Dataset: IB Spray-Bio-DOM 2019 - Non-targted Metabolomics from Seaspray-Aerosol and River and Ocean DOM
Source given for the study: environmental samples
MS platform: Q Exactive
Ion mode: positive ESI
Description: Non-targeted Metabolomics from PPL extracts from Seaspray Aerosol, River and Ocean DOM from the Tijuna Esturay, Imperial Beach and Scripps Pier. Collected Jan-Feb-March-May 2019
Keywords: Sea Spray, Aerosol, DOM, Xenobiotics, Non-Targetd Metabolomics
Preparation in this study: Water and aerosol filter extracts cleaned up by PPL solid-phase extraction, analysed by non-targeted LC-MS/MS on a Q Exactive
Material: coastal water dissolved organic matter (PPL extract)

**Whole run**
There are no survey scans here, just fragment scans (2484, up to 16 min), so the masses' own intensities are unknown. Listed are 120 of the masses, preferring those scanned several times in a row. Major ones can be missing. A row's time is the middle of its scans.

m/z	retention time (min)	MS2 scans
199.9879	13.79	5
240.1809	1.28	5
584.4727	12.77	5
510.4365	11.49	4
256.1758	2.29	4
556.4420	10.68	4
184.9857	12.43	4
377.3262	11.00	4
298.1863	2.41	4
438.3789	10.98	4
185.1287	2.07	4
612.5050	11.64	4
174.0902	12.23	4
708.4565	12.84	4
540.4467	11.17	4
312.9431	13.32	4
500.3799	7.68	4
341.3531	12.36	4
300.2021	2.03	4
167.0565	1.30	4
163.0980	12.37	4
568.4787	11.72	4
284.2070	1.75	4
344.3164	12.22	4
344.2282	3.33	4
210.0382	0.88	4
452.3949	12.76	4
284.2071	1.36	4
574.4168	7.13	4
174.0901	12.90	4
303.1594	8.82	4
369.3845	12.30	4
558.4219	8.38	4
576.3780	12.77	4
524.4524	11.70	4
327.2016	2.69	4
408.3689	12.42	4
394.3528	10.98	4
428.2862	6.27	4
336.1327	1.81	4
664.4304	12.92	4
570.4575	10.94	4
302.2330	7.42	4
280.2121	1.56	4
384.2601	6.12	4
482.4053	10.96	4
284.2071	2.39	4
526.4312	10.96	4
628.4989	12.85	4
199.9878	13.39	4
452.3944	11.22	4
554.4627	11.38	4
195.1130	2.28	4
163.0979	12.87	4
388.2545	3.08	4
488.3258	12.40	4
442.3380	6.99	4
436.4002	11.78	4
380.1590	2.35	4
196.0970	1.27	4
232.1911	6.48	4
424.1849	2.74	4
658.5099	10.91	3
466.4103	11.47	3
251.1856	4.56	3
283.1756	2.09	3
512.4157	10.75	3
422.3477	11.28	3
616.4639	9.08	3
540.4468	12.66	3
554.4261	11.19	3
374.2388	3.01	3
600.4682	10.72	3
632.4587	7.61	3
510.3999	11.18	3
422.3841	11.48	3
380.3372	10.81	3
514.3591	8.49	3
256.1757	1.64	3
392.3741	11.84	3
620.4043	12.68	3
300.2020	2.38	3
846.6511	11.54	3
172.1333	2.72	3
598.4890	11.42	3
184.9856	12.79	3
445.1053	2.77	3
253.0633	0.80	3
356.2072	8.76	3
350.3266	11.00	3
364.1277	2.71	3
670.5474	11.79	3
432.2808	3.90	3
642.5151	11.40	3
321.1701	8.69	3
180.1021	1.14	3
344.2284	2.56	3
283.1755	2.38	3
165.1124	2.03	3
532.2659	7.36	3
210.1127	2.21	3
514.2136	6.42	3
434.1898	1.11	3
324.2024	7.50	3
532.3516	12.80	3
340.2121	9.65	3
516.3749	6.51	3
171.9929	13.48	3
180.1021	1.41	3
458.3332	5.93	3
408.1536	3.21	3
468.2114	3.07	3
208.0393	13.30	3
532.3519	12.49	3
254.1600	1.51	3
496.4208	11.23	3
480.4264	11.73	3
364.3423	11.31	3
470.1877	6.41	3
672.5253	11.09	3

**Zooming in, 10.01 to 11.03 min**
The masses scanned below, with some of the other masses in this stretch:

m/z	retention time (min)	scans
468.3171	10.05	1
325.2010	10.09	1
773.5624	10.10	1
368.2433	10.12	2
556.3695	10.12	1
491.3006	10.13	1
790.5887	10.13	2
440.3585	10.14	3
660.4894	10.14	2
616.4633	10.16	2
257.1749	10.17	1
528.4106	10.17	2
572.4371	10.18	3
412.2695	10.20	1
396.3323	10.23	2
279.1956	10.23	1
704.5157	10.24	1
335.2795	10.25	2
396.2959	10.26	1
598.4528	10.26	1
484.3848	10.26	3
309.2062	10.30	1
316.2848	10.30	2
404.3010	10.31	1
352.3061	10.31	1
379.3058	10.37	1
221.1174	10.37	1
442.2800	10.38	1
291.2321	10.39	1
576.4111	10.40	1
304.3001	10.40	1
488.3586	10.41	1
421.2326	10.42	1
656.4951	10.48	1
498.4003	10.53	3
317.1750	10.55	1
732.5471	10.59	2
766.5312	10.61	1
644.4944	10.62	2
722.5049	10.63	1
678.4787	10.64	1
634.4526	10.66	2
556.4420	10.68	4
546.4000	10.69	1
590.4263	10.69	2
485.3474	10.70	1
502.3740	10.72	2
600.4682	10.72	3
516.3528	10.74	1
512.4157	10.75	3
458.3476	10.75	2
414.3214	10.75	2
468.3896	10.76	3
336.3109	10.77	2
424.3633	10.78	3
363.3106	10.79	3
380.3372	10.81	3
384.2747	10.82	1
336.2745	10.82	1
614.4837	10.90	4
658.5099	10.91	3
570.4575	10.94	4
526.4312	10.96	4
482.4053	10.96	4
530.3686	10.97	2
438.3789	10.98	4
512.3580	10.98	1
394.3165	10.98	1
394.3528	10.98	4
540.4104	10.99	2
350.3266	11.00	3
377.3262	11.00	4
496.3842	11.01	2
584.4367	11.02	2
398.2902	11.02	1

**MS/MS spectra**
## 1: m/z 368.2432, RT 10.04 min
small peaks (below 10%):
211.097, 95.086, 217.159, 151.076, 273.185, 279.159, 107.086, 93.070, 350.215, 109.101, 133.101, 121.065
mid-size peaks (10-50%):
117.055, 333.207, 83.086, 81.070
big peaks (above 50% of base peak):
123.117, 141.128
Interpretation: Ion formula C20H34NO5+; adduct and structure open.
Peaks:
  m/z 333.207 C20H29O4+ (loss of H2O + NH3)
  m/z 273.185 C18H25O2+
  m/z 217.159 C15H21O+
  m/z 211.097 C11H15O4+
  m/z 151.076 C9H11O2+
  m/z 141.128 C9H17O+
  m/z 123.117 C9H15+
  m/z 117.055 C5H9O3+
  m/z 95.086 C7H11+
  m/z 83.086 C6H11+
  m/z 81.070 C6H9+

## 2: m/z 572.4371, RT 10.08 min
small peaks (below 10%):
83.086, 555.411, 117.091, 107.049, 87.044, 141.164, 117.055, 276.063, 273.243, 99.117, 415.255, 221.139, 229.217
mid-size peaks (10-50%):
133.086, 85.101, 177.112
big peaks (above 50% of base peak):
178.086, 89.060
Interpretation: Ion formula C28H62NO10+; adduct and structure open.
Peaks:
  m/z 555.411 C28H59O10+ (loss of NH3)
  m/z 178.086 C10H12NO2+
  m/z 177.112 C8H17O4+
  m/z 117.091 C6H13O2+
  m/z 107.049 C7H7O+
  m/z 89.060 C4H9O2+
  m/z 87.044 C4H7O2+
  m/z 85.101 C6H13+
  m/z 83.086 C6H11+

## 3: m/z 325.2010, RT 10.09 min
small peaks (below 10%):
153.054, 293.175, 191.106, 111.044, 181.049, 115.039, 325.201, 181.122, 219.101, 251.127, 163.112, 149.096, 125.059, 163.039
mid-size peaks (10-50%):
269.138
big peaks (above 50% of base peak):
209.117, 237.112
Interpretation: C18H29O5+; most likely C18H28O5 as [M+H]+. No structure assigned.
Peaks:
  m/z 325.201 C18H29O5+ (precursor)
  m/z 293.175 C17H25O4+ (loss of CH4O)
  m/z 269.138 C14H21O5+ (loss of C4H8)
  m/z 237.112 C13H17O4+ (loss of C5H12O)
  m/z 209.117 C12H17O3+
  m/z 191.106 C12H15O2+
  m/z 181.049 C9H9O4+
  m/z 153.054 C8H9O3+
  m/z 111.044 C6H7O2+

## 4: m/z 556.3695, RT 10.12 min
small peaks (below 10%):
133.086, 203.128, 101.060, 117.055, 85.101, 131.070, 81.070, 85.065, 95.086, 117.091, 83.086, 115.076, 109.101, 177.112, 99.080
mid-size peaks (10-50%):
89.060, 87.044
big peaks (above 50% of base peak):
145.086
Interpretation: Ranked ion formulas (unconfirmed): C26H54NO11+, score 0.67. The first would be C26H50O11 as [M+NH4]+. Under C26H54NO11+: fragments: 203.128 C10H19O4+, 145.086 C7H13O3+, 117.055 C5H9O3+, 101.060 C5H9O2+, 89.060 C4H9O2+, 87.044 C4H7O2+, 85.101 C6H13+. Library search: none.

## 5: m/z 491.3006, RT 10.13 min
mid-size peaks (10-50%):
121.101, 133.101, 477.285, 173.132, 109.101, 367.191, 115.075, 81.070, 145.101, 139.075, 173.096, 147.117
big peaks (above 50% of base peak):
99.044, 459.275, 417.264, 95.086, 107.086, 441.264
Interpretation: Tentative composition C28H43O7+.
Peaks:
  m/z 477.285 C27H41O7+ (loss of CH2)
  m/z 459.275 C27H39O6+ (loss of CH4O)
  m/z 441.264 C27H37O5+
  m/z 417.264 C25H37O5+ (loss of C3H6O2)
  m/z 173.132 C13H17+
  m/z 173.096 C12H13O+
  m/z 147.117 C11H15+
  m/z 145.101 C11H13+
  m/z 139.075 C8H11O2+
  m/z 121.101 C9H13+
  m/z 115.075 C6H11O2+
  m/z 109.101 C8H13+
  m/z 107.086 C8H11+
  m/z 99.044 C5H7O2+
  m/z 95.086 C7H11+
  m/z 81.070 C6H9+

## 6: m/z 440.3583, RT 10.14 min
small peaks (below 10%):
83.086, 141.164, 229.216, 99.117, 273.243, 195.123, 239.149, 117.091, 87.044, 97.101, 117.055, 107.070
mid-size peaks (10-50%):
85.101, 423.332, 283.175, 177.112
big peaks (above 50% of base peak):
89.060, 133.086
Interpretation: C22H50NO7+; most likely C22H46O7 as [M+NH4]+. No structure assigned. Class: Organooxygen compounds.
Peaks:
  m/z 423.332 C22H47O7+ (loss of NH3)
  m/z 283.175 C12H27O7+
  m/z 229.216 C14H29O2+
  m/z 177.112 C8H17O4+
  m/z 141.164 C10H21+
  m/z 99.117 C7H15+
  m/z 89.060 C4H9O2+
  m/z 85.101 C6H13+
  m/z 83.086 C6H11+
Chance of each structure for C22H46O7 [M+NH4]+:
  0.45 CCCCCCCCCCOCCOCCOCCOCCOCCOCCO
  0.06 CC(C)CCCCCCCOCCOCCOCCOCCOCCOCCO
  0.49 other

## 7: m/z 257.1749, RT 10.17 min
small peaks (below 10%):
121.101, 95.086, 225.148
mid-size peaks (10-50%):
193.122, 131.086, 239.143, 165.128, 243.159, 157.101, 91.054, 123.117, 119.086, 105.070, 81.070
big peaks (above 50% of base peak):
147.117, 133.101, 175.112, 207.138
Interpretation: C14H25O4+; most likely C14H24O4 as [M+H]+. No structure assigned. Class: Fatty Acyls.
Peaks:
  m/z 243.159 C13H23O4+ (loss of CH2)
  m/z 225.148 C13H21O3+ (loss of CH4O)
  m/z 207.138 C13H19O2+
  m/z 193.122 C12H17O2+
  m/z 175.112 C12H15O+
  m/z 165.128 C11H17O+ (loss of C3H8O3)
  m/z 157.101 C12H13+
  m/z 147.117 C11H15+
  m/z 131.086 C10H11+
  m/z 123.117 C9H15+
  m/z 121.101 C9H13+
  m/z 119.086 C9H11+
  m/z 105.070 C8H9+
  m/z 95.086 C7H11+
  m/z 91.054 C7H7+
  m/z 81.070 C6H9+
Chance of each structure for C14H24O4 [M+H]+:
  0.16 dimethyl (E)-dodec-2-enedioate, COC(=O)C=CCCCCCCCCC(=O)OC
  0.05 dimethyl (E)-5,6-dimethyldec-5-enedioate, COC(=O)CCCC(C)=C(C)CCCC(=O)OC
  0.03 dimethyl 6-methylideneundecanedioate, C=C(CCCCC(=O)OC)CCCCC(=O)OC
  0.76 other

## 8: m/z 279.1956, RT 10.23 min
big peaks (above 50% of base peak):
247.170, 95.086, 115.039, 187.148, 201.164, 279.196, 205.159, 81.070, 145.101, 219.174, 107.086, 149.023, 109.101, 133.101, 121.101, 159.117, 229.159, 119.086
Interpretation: Ion formula C17H27O3+; adduct and structure open.
Peaks:
  m/z 279.196 C17H27O3+ (precursor)
  m/z 247.170 C16H23O2+ (loss of CH4O)
  m/z 229.159 C16H21O+
  m/z 219.174 C15H23O+ (loss of C2H4O2)
  m/z 205.159 C14H21O+ (loss of C3H6O2)
  m/z 201.164 C15H21+ (loss of C2H6O3)
  m/z 187.148 C14H19+ (loss of C3H8O3)
  m/z 159.117 C12H15+
  m/z 145.101 C11H13+
  m/z 121.101 C9H13+
  m/z 119.086 C9H11+
  m/z 115.039 C5H7O3+
  m/z 109.101 C8H13+
  m/z 107.086 C8H11+
  m/z 95.086 C7H11+
  m/z 81.070 C6H9+

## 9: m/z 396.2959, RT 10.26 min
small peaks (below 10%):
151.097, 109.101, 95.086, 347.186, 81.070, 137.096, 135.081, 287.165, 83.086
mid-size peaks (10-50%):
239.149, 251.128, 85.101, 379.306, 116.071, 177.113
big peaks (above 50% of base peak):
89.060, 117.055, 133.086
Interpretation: C19H42NO7+; most likely C19H38O7 as [M+NH4]+. No structure assigned.
Peaks:
  m/z 239.149 C10H23O6+
  m/z 177.113 C8H17O4+
  m/z 151.097 C6H15O4+
  m/z 137.096 C9H13O+
  m/z 135.081 C9H11O+
  m/z 117.055 C5H9O3+
  m/z 109.101 C8H13+
  m/z 95.086 C7H11+
  m/z 89.060 C4H9O2+
  m/z 85.101 C6H13+
  m/z 83.086 C6H11+
  m/z 81.070 C6H9+
Chance of each structure for C19H38O7 [M+NH4]+:
  0.35 CCCCCCCCOCCOCCOCCOCCOCC(=O)OC
  0.65 other

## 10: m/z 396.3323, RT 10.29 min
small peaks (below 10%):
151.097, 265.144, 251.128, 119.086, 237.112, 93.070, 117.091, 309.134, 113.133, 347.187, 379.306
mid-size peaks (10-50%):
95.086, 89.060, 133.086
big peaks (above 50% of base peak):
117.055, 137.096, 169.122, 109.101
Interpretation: C20H46NO6+; most likely C20H42O6 as [M+NH4]+. No structure assigned.
Peaks:
  m/z 379.306 C20H43O6+ (loss of NH3)
  m/z 169.122 C10H17O2+
  m/z 151.097 C6H15O4+
  m/z 137.096 C9H13O+
  m/z 119.086 C9H11+
  m/z 117.091 C6H13O2+
  m/z 117.055 C5H9O3+
  m/z 113.133 C8H17+
  m/z 109.101 C8H13+
  m/z 95.086 C7H11+
  m/z 93.070 C7H9+
  m/z 89.060 C4H9O2+

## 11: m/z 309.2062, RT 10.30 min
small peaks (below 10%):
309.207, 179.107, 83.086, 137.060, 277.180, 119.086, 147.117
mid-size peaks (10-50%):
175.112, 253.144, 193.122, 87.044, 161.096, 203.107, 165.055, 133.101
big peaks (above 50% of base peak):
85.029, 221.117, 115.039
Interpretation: C18H29O4+; most likely C18H28O4 as [M+H]+. No structure assigned.
Peaks:
  m/z 309.207 C18H29O4+ (precursor)
  m/z 277.180 C17H25O3+ (loss of CH4O)
  m/z 253.144 C14H21O4+ (loss of C4H8)
  m/z 221.117 C13H17O3+ (loss of C5H12O)
  m/z 193.122 C12H17O2+
  m/z 179.107 C11H15O2+
  m/z 175.112 C12H15O+
  m/z 165.055 C9H9O3+
  m/z 161.096 C11H13O+
  m/z 137.060 C8H9O2+
  m/z 115.039 C5H7O3+
  m/z 87.044 C4H7O2+
  m/z 85.029 C4H5O2+
  m/z 83.086 C6H11+

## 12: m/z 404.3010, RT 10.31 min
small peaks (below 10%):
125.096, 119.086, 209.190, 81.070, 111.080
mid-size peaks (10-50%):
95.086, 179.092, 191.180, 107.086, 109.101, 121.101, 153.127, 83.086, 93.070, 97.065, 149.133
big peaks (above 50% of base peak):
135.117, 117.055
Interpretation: C21H42NO6+; most likely C21H38O6 as [M+NH4]+. No structure assigned.
Peaks:
  m/z 209.190 C14H25O+
  m/z 191.180 C14H23+
  m/z 179.092 C7H15O5+
  m/z 153.127 C10H17O+
  m/z 149.133 C11H17+
  m/z 135.117 C10H15+
  m/z 125.096 C8H13O+
  m/z 121.101 C9H13+
  m/z 119.086 C9H11+
  m/z 117.055 C5H9O3+
  m/z 111.080 C7H11O+
  m/z 109.101 C8H13+
  m/z 107.086 C8H11+
  m/z 97.065 C6H9O+
  m/z 95.086 C7H11+
  m/z 93.070 C7H9+
  m/z 83.086 C6H11+
  m/z 81.070 C6H9+

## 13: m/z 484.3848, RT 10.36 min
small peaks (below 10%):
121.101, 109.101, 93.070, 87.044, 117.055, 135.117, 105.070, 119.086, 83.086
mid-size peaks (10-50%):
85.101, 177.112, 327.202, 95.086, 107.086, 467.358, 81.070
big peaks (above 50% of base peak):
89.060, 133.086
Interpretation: C24H54NO8+; most likely C24H50O8 as [M+NH4]+. No structure assigned. Class: Organooxygen compounds.
Peaks:
  m/z 467.358 C24H51O8+ (loss of NH3)
  m/z 327.202 C14H31O8+
  m/z 177.112 C8H17O4+
  m/z 135.117 C10H15+
  m/z 121.101 C9H13+
  m/z 119.086 C9H11+
  m/z 117.055 C5H9O3+
  m/z 109.101 C8H13+
  m/z 107.086 C8H11+
  m/z 105.070 C8H9+
  m/z 95.086 C7H11+
  m/z 93.070 C7H9+
  m/z 89.060 C4H9O2+
  m/z 87.044 C4H7O2+
  m/z 85.101 C6H13+
  m/z 83.086 C6H11+
  m/z 81.070 C6H9+
Chance of each structure for C24H50O8 [M+NH4]+:
  0.50 CCCCCCCCCCOCCOCCOCCOCCOCCOCCOCCO
  0.50 other

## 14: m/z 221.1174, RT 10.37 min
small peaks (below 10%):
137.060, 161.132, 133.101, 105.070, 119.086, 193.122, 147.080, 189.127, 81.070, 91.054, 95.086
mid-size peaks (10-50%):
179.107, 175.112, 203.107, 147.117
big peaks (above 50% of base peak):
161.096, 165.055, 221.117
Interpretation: Ion formula C13H17O3+; adduct and structure open.
Peaks:
  m/z 221.117 C13H17O3+ (precursor)
  m/z 203.107 C13H15O2+ (loss of H2O)
  m/z 179.107 C11H15O2+ (loss of C2H2O)
  m/z 175.112 C12H15O+ (loss of CH2O2)
  m/z 165.055 C9H9O3+ (loss of C4H8)
  m/z 161.096 C11H13O+ (loss of C2H4O2)
  m/z 147.117 C11H15+ (loss of C2H2O3)
  m/z 137.060 C8H9O2+ (loss of C5H8O)
  m/z 119.086 C9H11+
  m/z 105.070 C8H9+

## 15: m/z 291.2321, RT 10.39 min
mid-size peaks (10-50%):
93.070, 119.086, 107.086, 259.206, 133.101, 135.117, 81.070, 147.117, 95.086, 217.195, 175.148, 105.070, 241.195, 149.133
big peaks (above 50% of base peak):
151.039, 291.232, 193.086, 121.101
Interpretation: Ion formula C19H31O2+; adduct and structure open.
Peaks:
  m/z 291.232 C19H31O2+ (precursor)
  m/z 259.206 C18H27O+ (loss of CH4O)
  m/z 241.195 C18H25+
  m/z 217.195 C16H25+ (loss of C3H6O2)
  m/z 175.148 C13H19+
  m/z 149.133 C11H17+
  m/z 147.117 C11H15+
  m/z 135.117 C10H15+
  m/z 121.101 C9H13+
  m/z 119.086 C9H11+
  m/z 107.086 C8H11+
  m/z 105.070 C8H9+
  m/z 95.086 C7H11+
  m/z 93.070 C7H9+
  m/z 81.070 C6H9+

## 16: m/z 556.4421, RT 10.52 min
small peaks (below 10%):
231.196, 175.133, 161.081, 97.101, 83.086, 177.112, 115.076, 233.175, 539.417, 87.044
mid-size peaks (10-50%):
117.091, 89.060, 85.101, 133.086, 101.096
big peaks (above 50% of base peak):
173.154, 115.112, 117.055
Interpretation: C28H62NO9+; most likely C28H58O9 as [M+NH4]+. No structure assigned.
Peaks:
  m/z 231.196 C13H27O3+
  m/z 177.112 C8H17O4+
  m/z 175.133 C9H19O3+
  m/z 173.154 C10H21O2+
  m/z 161.081 C7H13O4+
  m/z 117.091 C6H13O2+
  m/z 117.055 C5H9O3+
  m/z 115.112 C7H15O+
  m/z 101.096 C6H13O+
  m/z 97.101 C7H13+
  m/z 89.060 C4H9O2+
  m/z 85.101 C6H13+
  m/z 83.086 C6H11+
Chance of each structure for C28H58O9 [M+NH4]+:
  0.10 CCCCOCC(C)OCC(C)OCC(C)OCC(C)OCC(C)OCC(C)OCC(C)OCC(C)O
  0.90 other

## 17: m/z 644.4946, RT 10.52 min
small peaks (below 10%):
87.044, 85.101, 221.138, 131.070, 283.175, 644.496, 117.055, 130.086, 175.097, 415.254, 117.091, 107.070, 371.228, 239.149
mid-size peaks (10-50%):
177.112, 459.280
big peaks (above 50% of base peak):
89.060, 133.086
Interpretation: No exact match. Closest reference: Polidocanol, CCCCCCCCCCCCOCCOCCOCCOCCOCCOCCOCCOCCOCCO ([M+NH4]+ 600.4681), shifted by +44.0262 (+C2H4O). Likely C32H66O11, observed as [M+NH4]+. Treat the relationship as a lead only.
Peaks:
  m/z 644.496 C32H70NO11+ (precursor)
  m/z 459.280 C20H43O11+
  m/z 415.254 C18H39O10+
  m/z 371.228 C16H35O9+
  m/z 283.175 C12H27O7+
  m/z 239.149 C10H23O6+
  m/z 221.138 C10H21O5+
  m/z 177.112 C8H17O4+
  m/z 175.097 C8H15O4+
  m/z 131.070 C6H11O3+
  m/z 117.091 C6H13O2+
  m/z 107.070 C4H11O3+
  m/z 89.060 C4H9O2+
  m/z 87.044 C4H7O2+
  m/z 85.101 C6H13+

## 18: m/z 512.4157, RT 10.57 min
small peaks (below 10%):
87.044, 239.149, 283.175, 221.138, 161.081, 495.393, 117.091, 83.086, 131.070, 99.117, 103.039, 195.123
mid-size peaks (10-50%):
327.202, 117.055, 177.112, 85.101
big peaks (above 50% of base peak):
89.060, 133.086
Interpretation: C26H58NO8+; most likely C26H54O8 as [M+NH4]+. No structure assigned.
Peaks:
  m/z 327.202 C14H31O8+
  m/z 177.112 C8H17O4+
  m/z 117.055 C5H9O3+
  m/z 89.060 C4H9O2+
  m/z 85.101 C6H13+

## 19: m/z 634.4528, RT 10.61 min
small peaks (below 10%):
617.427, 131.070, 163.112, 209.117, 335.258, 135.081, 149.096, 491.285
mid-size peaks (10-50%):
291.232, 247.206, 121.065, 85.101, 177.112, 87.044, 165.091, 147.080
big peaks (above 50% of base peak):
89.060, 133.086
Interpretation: Neutral formula C33H60O10 ([M+NH4]+); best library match Nonoxynol-9, SMILES CCCCCCCCCc1ccc(OCCOCCOCCOCCOCCOCCOCCOCCOCCO)cc1.
Peaks:
  m/z 617.427 C33H61O10+ (loss of NH3)
  m/z 491.285 C24H43O10+ from *c1ccc(OCCOCCOCCOCCOCCOCCOCCOCCOCCO)cc1
  m/z 335.258 C21H35O3+ from *CCOCCOCCOc1ccc(CCCCCCCCC)cc1
  m/z 291.232 C19H31O2+ from *CCOCCOc1ccc(CCCCCCCCC)cc1
  m/z 247.206 C17H27O+ from *CCOc1ccc(CCCCCCCCC)cc1
  m/z 209.117 C12H17O3+
  m/z 177.112 C8H17O4+ from *CCOCCOCCOCCO
  m/z 165.091 C10H13O2+
  m/z 163.112 C11H15O+
  m/z 149.096 C10H13O+
  m/z 147.080 C10H11O+
  m/z 135.081 C9H11O+
  m/z 131.070 C6H11O3+
  m/z 121.065 C8H9O+
  m/z 89.060 C4H9O2+ from *CCOCCO
  m/z 87.044 C4H7O2+
  m/z 85.101 C6H13+ from *CCCCCC

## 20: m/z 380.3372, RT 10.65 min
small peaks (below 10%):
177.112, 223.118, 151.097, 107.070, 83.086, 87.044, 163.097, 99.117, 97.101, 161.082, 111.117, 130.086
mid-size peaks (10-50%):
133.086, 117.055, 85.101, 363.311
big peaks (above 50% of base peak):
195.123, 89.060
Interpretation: Tentatively 3,6,9,12-Tetraoxatetracosan-1-ol, CCCCCCCCCCCCOCCOCCOCCOCCO or a related isomer (C20H42O5, [M+NH4]+). Class: Organooxygen compounds.
Peaks:
  m/z 363.311 C20H43O5+ (loss of NH3)
  m/z 195.123 C8H19O5+
  m/z 151.097 C6H15O4+
  m/z 117.055 C5H9O3+
  m/z 107.070 C4H11O3+
  m/z 85.101 C6H13+

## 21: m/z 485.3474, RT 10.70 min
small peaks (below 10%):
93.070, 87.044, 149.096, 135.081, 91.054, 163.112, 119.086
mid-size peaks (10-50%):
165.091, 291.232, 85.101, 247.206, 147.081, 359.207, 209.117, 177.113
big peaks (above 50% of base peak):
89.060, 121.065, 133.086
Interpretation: Tentatively CCCCCCCCCc1ccc(OCCOCCOCCOCCOCCOCCO)cc1 or a related isomer (C27H48O7, [M+H]+).
Peaks:
  m/z 359.207 C18H31O7+
  m/z 291.232 C19H31O2+
  m/z 247.206 C17H27O+
  m/z 209.117 C12H17O3+
  m/z 165.091 C10H13O2+
  m/z 163.112 C11H15O+
  m/z 149.096 C10H13O+
  m/z 147.081 C10H11O+
  m/z 135.081 C9H11O+
  m/z 121.065 C8H9O+
  m/z 93.070 C7H9+
  m/z 91.054 C7H7+
  m/z 87.044 C4H7O2+
  m/z 85.101 C6H13+
Chance of each structure for C27H48O7 [M+H]+:
  0.12 CCCCCCCCCc1ccc(OCCOCCOCCOCCOCCOCCO)cc1
  0.12 CCCCCCC(C)(C)c1ccc(OCCOCCOCCOCCOCCOCCO)cc1
  0.76 other

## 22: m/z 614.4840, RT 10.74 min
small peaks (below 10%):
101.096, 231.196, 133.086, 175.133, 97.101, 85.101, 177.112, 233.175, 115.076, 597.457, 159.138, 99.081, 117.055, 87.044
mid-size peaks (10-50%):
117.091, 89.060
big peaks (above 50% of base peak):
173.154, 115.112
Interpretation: C31H68NO10+; most likely C31H64O10 as [M+NH4]+. No structure assigned.
Peaks:
  m/z 231.196 C13H27O3+
  m/z 175.133 C9H19O3+
  m/z 173.154 C10H21O2+
  m/z 117.091 C6H13O2+
  m/z 115.112 C7H15O+
  m/z 101.096 C6H13O+
  m/z 97.101 C7H13+
  m/z 89.060 C4H9O2+
  m/z 85.101 C6H13+
Chance of each structure for C31H64O10 [M+NH4]+:
  0.43 CCCCOCC(C)OCC(C)OCC(C)OCC(C)OCC(C)OCC(C)OCC(C)OCC(C)OCC(C)O
  0.14 CCCCOC(C)COC(C)COC(C)COC(C)COC(C)COC(C)COC(C)COC(C)COC(C)CO
  0.43 other

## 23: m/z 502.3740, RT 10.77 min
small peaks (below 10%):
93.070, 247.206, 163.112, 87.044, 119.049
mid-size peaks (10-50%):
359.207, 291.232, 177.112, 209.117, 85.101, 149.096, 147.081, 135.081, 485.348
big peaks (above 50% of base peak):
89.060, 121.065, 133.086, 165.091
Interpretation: Elutes with scan 21, and together they fit one molecule, C27H48O7, as [M+H]+ there and [M+NH4]+ here. That would make the ion C27H52NO7+.
Peaks:
  m/z 485.348 C27H49O7+ (loss of NH3)
  m/z 359.207 C18H31O7+
  m/z 247.206 C17H27O+
  m/z 209.117 C12H17O3+
  m/z 165.091 C10H13O2+
  m/z 163.112 C11H15O+
  m/z 149.096 C10H13O+
  m/z 147.081 C10H11O+
  m/z 135.081 C9H11O+
  m/z 121.065 C8H9O+
  m/z 119.049 C8H7O+
  m/z 93.070 C7H9+
  m/z 87.044 C4H7O2+
  m/z 85.101 C6H13+

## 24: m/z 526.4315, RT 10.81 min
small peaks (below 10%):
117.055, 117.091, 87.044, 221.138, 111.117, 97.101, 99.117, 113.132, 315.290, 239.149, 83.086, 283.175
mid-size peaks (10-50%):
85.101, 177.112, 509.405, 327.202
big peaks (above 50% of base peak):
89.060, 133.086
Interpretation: C27H60NO8+; most likely C27H56O8 as [M+NH4]+. No structure assigned. Class: Organooxygen compounds.
Peaks:
  m/z 509.405 C27H57O8+ (loss of NH3)
  m/z 327.202 C14H31O8+
  m/z 117.091 C6H13O2+
  m/z 117.055 C5H9O3+
  m/z 111.117 C8H15+
  m/z 97.101 C7H13+
  m/z 87.044 C4H7O2+
  m/z 85.101 C6H13+
Chance of each structure for C27H56O8 [M+NH4]+:
  0.19 CCCCCCCCCCCCCOCCOCCOCCOCCOCCOCCOCCO
  0.10 CCCCCCCCCCCC(C)OCCOCCOCCOCCOCCOCCOCCO (in silico)
  0.71 other

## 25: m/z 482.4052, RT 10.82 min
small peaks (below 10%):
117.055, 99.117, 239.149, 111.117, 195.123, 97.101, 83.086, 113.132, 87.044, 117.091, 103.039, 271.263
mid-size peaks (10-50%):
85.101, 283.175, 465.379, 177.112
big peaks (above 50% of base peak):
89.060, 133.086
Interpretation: C25H56NO7+; most likely C25H52O7 as [M+NH4]+. No structure assigned.
Peaks:
  m/z 465.379 C25H53O7+ (loss of NH3)
  m/z 283.175 C12H27O7+
  m/z 117.055 C5H9O3+
  m/z 99.117 C7H15+
  m/z 85.101 C6H13+

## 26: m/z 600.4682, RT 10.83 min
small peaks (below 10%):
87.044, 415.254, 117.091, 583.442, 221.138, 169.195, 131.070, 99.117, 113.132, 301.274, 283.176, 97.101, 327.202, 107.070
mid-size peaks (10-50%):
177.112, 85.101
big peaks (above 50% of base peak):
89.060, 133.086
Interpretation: Polidocanol, C30H62O10, [M+NH4]+, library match (level 2). SMILES CCCCCCCCCCCCOCCOCCOCCOCCOCCOCCOCCOCCOCCO Chain isomers are possible.
Peaks:
  m/z 583.442 C30H63O10+ (loss of NH3)
  m/z 415.254 C18H39O10+
  m/z 327.202 C14H31O8+
  m/z 301.274 C18H37O3+
  m/z 283.176 C12H27O7+
  m/z 221.138 C10H21O5+
  m/z 177.112 C8H17O4+
  m/z 169.195 C12H25+
  m/z 131.070 C6H11O3+
  m/z 117.091 C6H13O2+
  m/z 113.132 C8H17+
  m/z 107.070 C4H11O3+
  m/z 99.117 C7H15+
  m/z 97.101 C7H13+
  m/z 89.060 C4H9O2+
  m/z 87.044 C4H7O2+
  m/z 85.101 C6H13+

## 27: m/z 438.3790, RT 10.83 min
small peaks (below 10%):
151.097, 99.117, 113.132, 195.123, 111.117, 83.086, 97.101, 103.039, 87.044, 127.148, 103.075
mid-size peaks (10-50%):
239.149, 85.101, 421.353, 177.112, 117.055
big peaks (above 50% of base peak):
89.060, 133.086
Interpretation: C23H52NO6+; most likely C23H48O6 as [M+NH4]+. No structure assigned.
Peaks:
  m/z 421.353 C23H49O6+ (loss of NH3)
  m/z 239.149 C10H23O6+
  m/z 195.123 C8H19O5+
  m/z 151.097 C6H15O4+
  m/z 117.055 C5H9O3+
  m/z 113.132 C8H17+
  m/z 99.117 C7H15+
  m/z 85.101 C6H13+

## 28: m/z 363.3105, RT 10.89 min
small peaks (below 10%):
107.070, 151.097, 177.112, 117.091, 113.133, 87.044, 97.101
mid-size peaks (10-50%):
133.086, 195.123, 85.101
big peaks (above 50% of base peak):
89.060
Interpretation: This mass peaks at the same time as that of scan 20, and the two masses fit one molecule, C20H42O5, as [M+NH4]+ there and [M+H]+ here. That would make the ion C20H43O5+.
Peaks:
  m/z 195.123 C8H19O5+
  m/z 151.097 C6H15O4+
  m/z 107.070 C4H11O3+
  m/z 85.101 C6H13+

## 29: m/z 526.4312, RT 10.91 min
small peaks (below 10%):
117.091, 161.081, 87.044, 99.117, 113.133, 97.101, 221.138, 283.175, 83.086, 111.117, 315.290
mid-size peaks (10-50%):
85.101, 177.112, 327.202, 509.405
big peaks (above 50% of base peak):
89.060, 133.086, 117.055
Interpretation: C27H60NO8+; most likely C27H56O8 as [M+NH4]+. No structure assigned.
Peaks:
  m/z 509.405 C27H57O8+ (loss of NH3)
  m/z 327.202 C14H31O8+
  m/z 161.081 C7H13O4+
  m/z 117.091 C6H13O2+
  m/z 117.055 C5H9O3+
  m/z 99.117 C7H15+
  m/z 87.044 C4H7O2+
  m/z 85.101 C6H13+
Chance of each structure for C27H56O8 [M+NH4]+:
  0.19 CCCCCCCCCCCCCOCCOCCOCCOCCOCCOCCOCCO
  0.10 CCCCCCCCCCCC(C)OCCOCCOCCOCCOCCOCCOCCO (in silico)
  0.71 other

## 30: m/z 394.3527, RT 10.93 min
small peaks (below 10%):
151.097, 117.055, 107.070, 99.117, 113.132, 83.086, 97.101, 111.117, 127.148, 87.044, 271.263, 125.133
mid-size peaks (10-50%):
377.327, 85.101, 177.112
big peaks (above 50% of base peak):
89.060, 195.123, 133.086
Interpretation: C21H48NO5+; most likely C21H44O5 as [M+NH4]+. No structure assigned.
Peaks:
  m/z 377.327 C21H45O5+ (loss of NH3)
  m/z 195.123 C8H19O5+
  m/z 151.097 C6H15O4+
  m/z 117.055 C5H9O3+
  m/z 107.070 C4H11O3+
  m/z 99.117 C7H15+
  m/z 85.101 C6H13+
Chance of each structure for C21H44O5 [M+NH4]+:
  0.39 2-[2-[2-(2-tridecoxyethoxy)ethoxy]ethoxy]ethanol, CCCCCCCCCCCCCOCCOCCOCCOCCO
  0.11 2-[2-[2-[2-(11-methyldodecoxy)ethoxy]ethoxy]ethoxy]ethanol, CC(C)CCCCCCCCCCOCCOCCOCCOCCO
  0.03 CCCCCCCCCC(C)CCOCCOCCOCCOCCO (in silico)
  0.47 other

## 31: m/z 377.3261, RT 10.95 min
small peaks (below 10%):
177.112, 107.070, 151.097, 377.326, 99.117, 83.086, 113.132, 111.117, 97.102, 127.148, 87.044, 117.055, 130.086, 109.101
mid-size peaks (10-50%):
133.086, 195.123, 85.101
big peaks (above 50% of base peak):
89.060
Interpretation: Comes out with scan 30, and together they fit one molecule, C21H44O5, as [M+NH4]+ there and [M+H]+ here. The ion is then C21H45O5+.
Peaks:
  m/z 377.326 C21H45O5+ (precursor)
  m/z 195.123 C8H19O5+
  m/z 151.097 C6H15O4+
  m/z 107.070 C4H11O3+
  m/z 85.101 C6H13+

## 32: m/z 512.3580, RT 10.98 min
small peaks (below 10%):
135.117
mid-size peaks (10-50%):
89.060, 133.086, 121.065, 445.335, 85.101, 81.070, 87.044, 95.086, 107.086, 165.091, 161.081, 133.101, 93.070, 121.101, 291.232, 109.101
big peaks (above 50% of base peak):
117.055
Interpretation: Tentative composition C28H50NO7+.
Peaks:
  m/z 291.232 C19H31O2+
  m/z 165.091 C10H13O2+
  m/z 161.081 C7H13O4+
  m/z 135.117 C10H15+
  m/z 121.101 C9H13+
  m/z 121.065 C8H9O+
  m/z 117.055 C5H9O3+
  m/z 109.101 C8H13+
  m/z 107.086 C8H11+
  m/z 95.086 C7H11+
  m/z 93.070 C7H9+
  m/z 87.044 C4H7O2+
  m/z 85.101 C6H13+
  m/z 81.070 C6H9+
Chance of each structure for C28H46O7 [M+NH4]+:
  0.04 CCC(O)C(C)C1OC1CC(C)C=CC=C(C)C1OC(=O)CC(O)CCC(C)(O)CCC(=O)C1C
  0.04 CCC(O)C(C)C1OC1CC(C)C=CC=CC1OC(=O)C(C)C(O)CCC(C)(O)C(O)C=CC1C
  0.04 Pladienolide A, CCC(O)C(C)C1OC1CC(C)C=CC=C(C)C1OC(=O)CC(O)CCC(C)(O)C(O)C=CC1C
  0.88 other

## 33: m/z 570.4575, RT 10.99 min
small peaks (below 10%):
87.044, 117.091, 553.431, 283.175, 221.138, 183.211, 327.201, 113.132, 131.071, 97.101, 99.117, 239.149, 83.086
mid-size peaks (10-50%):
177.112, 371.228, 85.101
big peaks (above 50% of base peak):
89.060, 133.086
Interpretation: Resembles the [M+NH4]+ spectrum of Polidocanol (CCCCCCCCCCCCOCCOCCOCCOCCOCCOCCOCCOCCOCCO, m/z 600.4681); the precursor differs by -CH2O. Likely C29H60O9, observed as [M+NH4]+. The link is tentative.
Peaks:
  m/z 553.431 C29H61O9+ (loss of NH3)
  m/z 371.228 C16H35O9+
  m/z 327.201 C14H31O8+
  m/z 283.175 C12H27O7+
  m/z 239.149 C10H23O6+
  m/z 221.138 C10H21O5+
  m/z 183.211 C13H27+
  m/z 177.112 C8H17O4+
  m/z 131.071 C6H11O3+
  m/z 117.091 C6H13O2+
  m/z 113.132 C8H17+
  m/z 99.117 C7H15+
  m/z 97.101 C7H13+
  m/z 89.060 C4H9O2+
  m/z 87.044 C4H7O2+
  m/z 85.101 C6H13+
  m/z 83.086 C6H11+

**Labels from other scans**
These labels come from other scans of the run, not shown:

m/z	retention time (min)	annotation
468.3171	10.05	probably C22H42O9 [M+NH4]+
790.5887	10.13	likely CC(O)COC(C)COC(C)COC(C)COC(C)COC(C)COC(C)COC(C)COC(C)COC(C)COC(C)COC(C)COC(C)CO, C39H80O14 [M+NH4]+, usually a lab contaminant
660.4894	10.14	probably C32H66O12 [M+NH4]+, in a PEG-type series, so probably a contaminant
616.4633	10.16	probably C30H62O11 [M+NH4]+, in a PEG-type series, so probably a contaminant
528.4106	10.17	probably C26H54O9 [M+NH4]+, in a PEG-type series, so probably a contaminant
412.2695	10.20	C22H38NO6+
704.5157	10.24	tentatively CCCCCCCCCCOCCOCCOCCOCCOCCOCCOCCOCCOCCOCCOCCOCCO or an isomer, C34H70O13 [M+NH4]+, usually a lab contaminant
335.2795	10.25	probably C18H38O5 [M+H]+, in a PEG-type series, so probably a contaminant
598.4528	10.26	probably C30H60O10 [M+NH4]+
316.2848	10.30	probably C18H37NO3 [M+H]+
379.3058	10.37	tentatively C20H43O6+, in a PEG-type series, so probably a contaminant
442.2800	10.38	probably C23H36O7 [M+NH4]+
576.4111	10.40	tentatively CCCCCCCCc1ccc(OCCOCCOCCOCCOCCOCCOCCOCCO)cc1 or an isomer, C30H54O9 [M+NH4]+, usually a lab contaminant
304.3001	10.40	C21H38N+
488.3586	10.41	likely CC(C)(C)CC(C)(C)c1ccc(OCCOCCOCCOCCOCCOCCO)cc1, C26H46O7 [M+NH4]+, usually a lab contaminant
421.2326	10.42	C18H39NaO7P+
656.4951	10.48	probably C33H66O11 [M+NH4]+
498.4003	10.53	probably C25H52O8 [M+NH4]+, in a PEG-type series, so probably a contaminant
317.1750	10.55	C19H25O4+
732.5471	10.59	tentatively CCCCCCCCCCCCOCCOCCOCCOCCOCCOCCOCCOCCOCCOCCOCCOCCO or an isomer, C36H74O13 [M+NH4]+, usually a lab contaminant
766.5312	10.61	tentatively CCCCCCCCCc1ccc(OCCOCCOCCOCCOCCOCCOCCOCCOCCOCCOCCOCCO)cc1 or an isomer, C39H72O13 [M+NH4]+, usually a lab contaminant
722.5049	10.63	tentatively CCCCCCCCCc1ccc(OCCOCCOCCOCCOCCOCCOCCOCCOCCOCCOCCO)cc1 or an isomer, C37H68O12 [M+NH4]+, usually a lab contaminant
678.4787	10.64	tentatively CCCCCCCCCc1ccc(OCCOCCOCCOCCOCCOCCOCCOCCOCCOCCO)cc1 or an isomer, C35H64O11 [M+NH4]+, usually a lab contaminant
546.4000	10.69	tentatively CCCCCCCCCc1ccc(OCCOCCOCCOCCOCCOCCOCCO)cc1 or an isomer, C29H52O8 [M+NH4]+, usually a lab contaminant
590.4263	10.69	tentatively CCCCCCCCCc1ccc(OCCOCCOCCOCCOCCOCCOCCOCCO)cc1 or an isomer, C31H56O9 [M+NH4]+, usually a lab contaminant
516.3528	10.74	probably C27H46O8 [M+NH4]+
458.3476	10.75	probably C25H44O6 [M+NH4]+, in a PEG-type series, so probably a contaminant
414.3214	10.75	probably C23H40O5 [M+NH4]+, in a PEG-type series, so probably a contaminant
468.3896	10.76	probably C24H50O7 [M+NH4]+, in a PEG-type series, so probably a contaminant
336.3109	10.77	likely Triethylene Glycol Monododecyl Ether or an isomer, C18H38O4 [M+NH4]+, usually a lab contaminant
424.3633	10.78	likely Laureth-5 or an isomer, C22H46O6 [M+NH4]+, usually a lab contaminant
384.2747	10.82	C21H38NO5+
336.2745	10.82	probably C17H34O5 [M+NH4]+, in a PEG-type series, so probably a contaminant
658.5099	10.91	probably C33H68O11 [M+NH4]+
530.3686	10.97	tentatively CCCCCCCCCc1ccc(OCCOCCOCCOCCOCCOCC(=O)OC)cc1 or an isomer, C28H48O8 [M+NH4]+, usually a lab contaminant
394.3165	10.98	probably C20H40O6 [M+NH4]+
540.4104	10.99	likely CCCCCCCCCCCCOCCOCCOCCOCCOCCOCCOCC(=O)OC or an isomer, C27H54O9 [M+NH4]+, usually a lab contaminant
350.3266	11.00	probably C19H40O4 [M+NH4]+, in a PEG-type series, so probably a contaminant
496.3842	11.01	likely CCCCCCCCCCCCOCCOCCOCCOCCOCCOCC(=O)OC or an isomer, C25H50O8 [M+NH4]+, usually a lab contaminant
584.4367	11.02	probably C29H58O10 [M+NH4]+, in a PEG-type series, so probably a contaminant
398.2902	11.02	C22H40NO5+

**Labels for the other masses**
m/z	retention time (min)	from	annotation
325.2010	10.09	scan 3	probably C18H28O5 [M+H]+
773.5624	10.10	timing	probably [M+H]+ of the molecule that gives 790.5887 (C39H80O14), usually a lab contaminant
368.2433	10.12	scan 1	C20H34NO5+
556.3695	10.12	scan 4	unassigned
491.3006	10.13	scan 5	tentatively C28H43O7+
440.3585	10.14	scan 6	probably C22H46O7 [M+NH4]+, in a PEG-type series, so probably a contaminant
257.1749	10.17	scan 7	probably C14H24O4 [M+H]+
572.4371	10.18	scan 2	C28H62NO10+, in a PEG-type series, so probably a contaminant
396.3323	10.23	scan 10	probably C20H42O6 [M+NH4]+, in a PEG-type series, so probably a contaminant
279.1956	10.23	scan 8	C17H27O3+
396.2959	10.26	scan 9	probably C19H38O7 [M+NH4]+
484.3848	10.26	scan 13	probably C24H50O8 [M+NH4]+, in a PEG-type series, so probably a contaminant
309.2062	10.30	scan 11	probably C18H28O4 [M+H]+
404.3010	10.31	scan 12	probably C21H38O6 [M+NH4]+
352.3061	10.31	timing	probably [M+NH4]+ of the molecule that gives 335.2795 (C18H38O5), in a PEG-type series, so probably a contaminant
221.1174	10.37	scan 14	C13H17O3+
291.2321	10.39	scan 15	C19H31O2+
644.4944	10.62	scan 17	probably C32H66O11 [M+NH4]+, in a PEG-type series, so probably a contaminant
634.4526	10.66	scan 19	putatively Nonoxynol-9, C33H60O10 [M+NH4]+, usually a lab contaminant
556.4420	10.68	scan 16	probably C28H58O9 [M+NH4]+, in a PEG-type series, so probably a contaminant
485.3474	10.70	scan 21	tentatively CCCCCCCCCc1ccc(OCCOCCOCCOCCOCCOCCO)cc1 or an isomer, C27H48O7 [M+H]+, usually a lab contaminant
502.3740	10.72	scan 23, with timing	probably [M+NH4]+ of the molecule that gives 485.3474 (tentatively CCCCCCCCCc1ccc(OCCOCCOCCOCCOCCOCCO)cc1 or an isomer), usually a lab contaminant
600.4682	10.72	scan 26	putatively Polidocanol or an isomer, C30H62O10 [M+NH4]+, usually a lab contaminant
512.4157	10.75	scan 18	probably C26H54O8 [M+NH4]+, in a PEG-type series, so probably a contaminant
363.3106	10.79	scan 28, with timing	probably [M+H]+ of the molecule that gives 380.3372 (tentatively 3,6,9,12-Tetraoxatetracosan-1-ol or an isomer), usually a lab contaminant
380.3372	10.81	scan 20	tentatively 3,6,9,12-Tetraoxatetracosan-1-ol or an isomer, C20H42O5 [M+NH4]+, usually a lab contaminant
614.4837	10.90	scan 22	probably C31H64O10 [M+NH4]+
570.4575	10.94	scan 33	probably C29H60O9 [M+NH4]+, in a PEG-type series, so probably a contaminant
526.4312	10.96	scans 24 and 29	probably C27H56O8 [M+NH4]+, in a PEG-type series, so probably a contaminant
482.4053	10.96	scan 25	probably C25H52O7 [M+NH4]+, in a PEG-type series, so probably a contaminant
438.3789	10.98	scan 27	probably C23H48O6 [M+NH4]+, in a PEG-type series, so probably a contaminant
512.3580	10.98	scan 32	tentatively C28H50NO7+
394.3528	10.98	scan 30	probably C21H44O5 [M+NH4]+, in a PEG-type series, so probably a contaminant
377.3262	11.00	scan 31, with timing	probably [M+H]+ of the molecule that gives 394.3528 (C21H44O5), in a PEG-type series, so probably a contaminant

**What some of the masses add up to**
- At 10.13 min, 2 masses probably come from one molecule, likely CC(O)COC(C)COC(C)COC(C)COC(C)COC(C)COC(C)COC(C)COC(C)COC(C)COC(C)COC(C)COC(C)CO (C39H80O14), usually a lab contaminant: 790.5887 [M+NH4]+ and 773.5624 [M+H]+.
- At 10.25 min, 2 masses probably come from one molecule, C18H38O5, in a PEG-type series, so probably a contaminant: 335.2795 [M+H]+ and 352.3061 [M+NH4]+.
- At 10.70 min, 2 masses probably come from one molecule, tentatively CCCCCCCCCc1ccc(OCCOCCOCCOCCOCCOCCO)cc1 or an isomer (C27H48O7), usually a lab contaminant: 485.3474 [M+H]+ and 502.3740 [M+NH4]+.
- At 10.81 min, 2 masses probably come from one molecule, tentatively 3,6,9,12-Tetraoxatetracosan-1-ol or an isomer (C20H42O5), usually a lab contaminant: 380.3372 [M+NH4]+ and 363.3106 [M+H]+.
- At 10.98 min, 2 masses probably come from one molecule, C21H44O5, in a PEG-type series, so probably a contaminant: 394.3528 [M+NH4]+ and 377.3262 [M+H]+.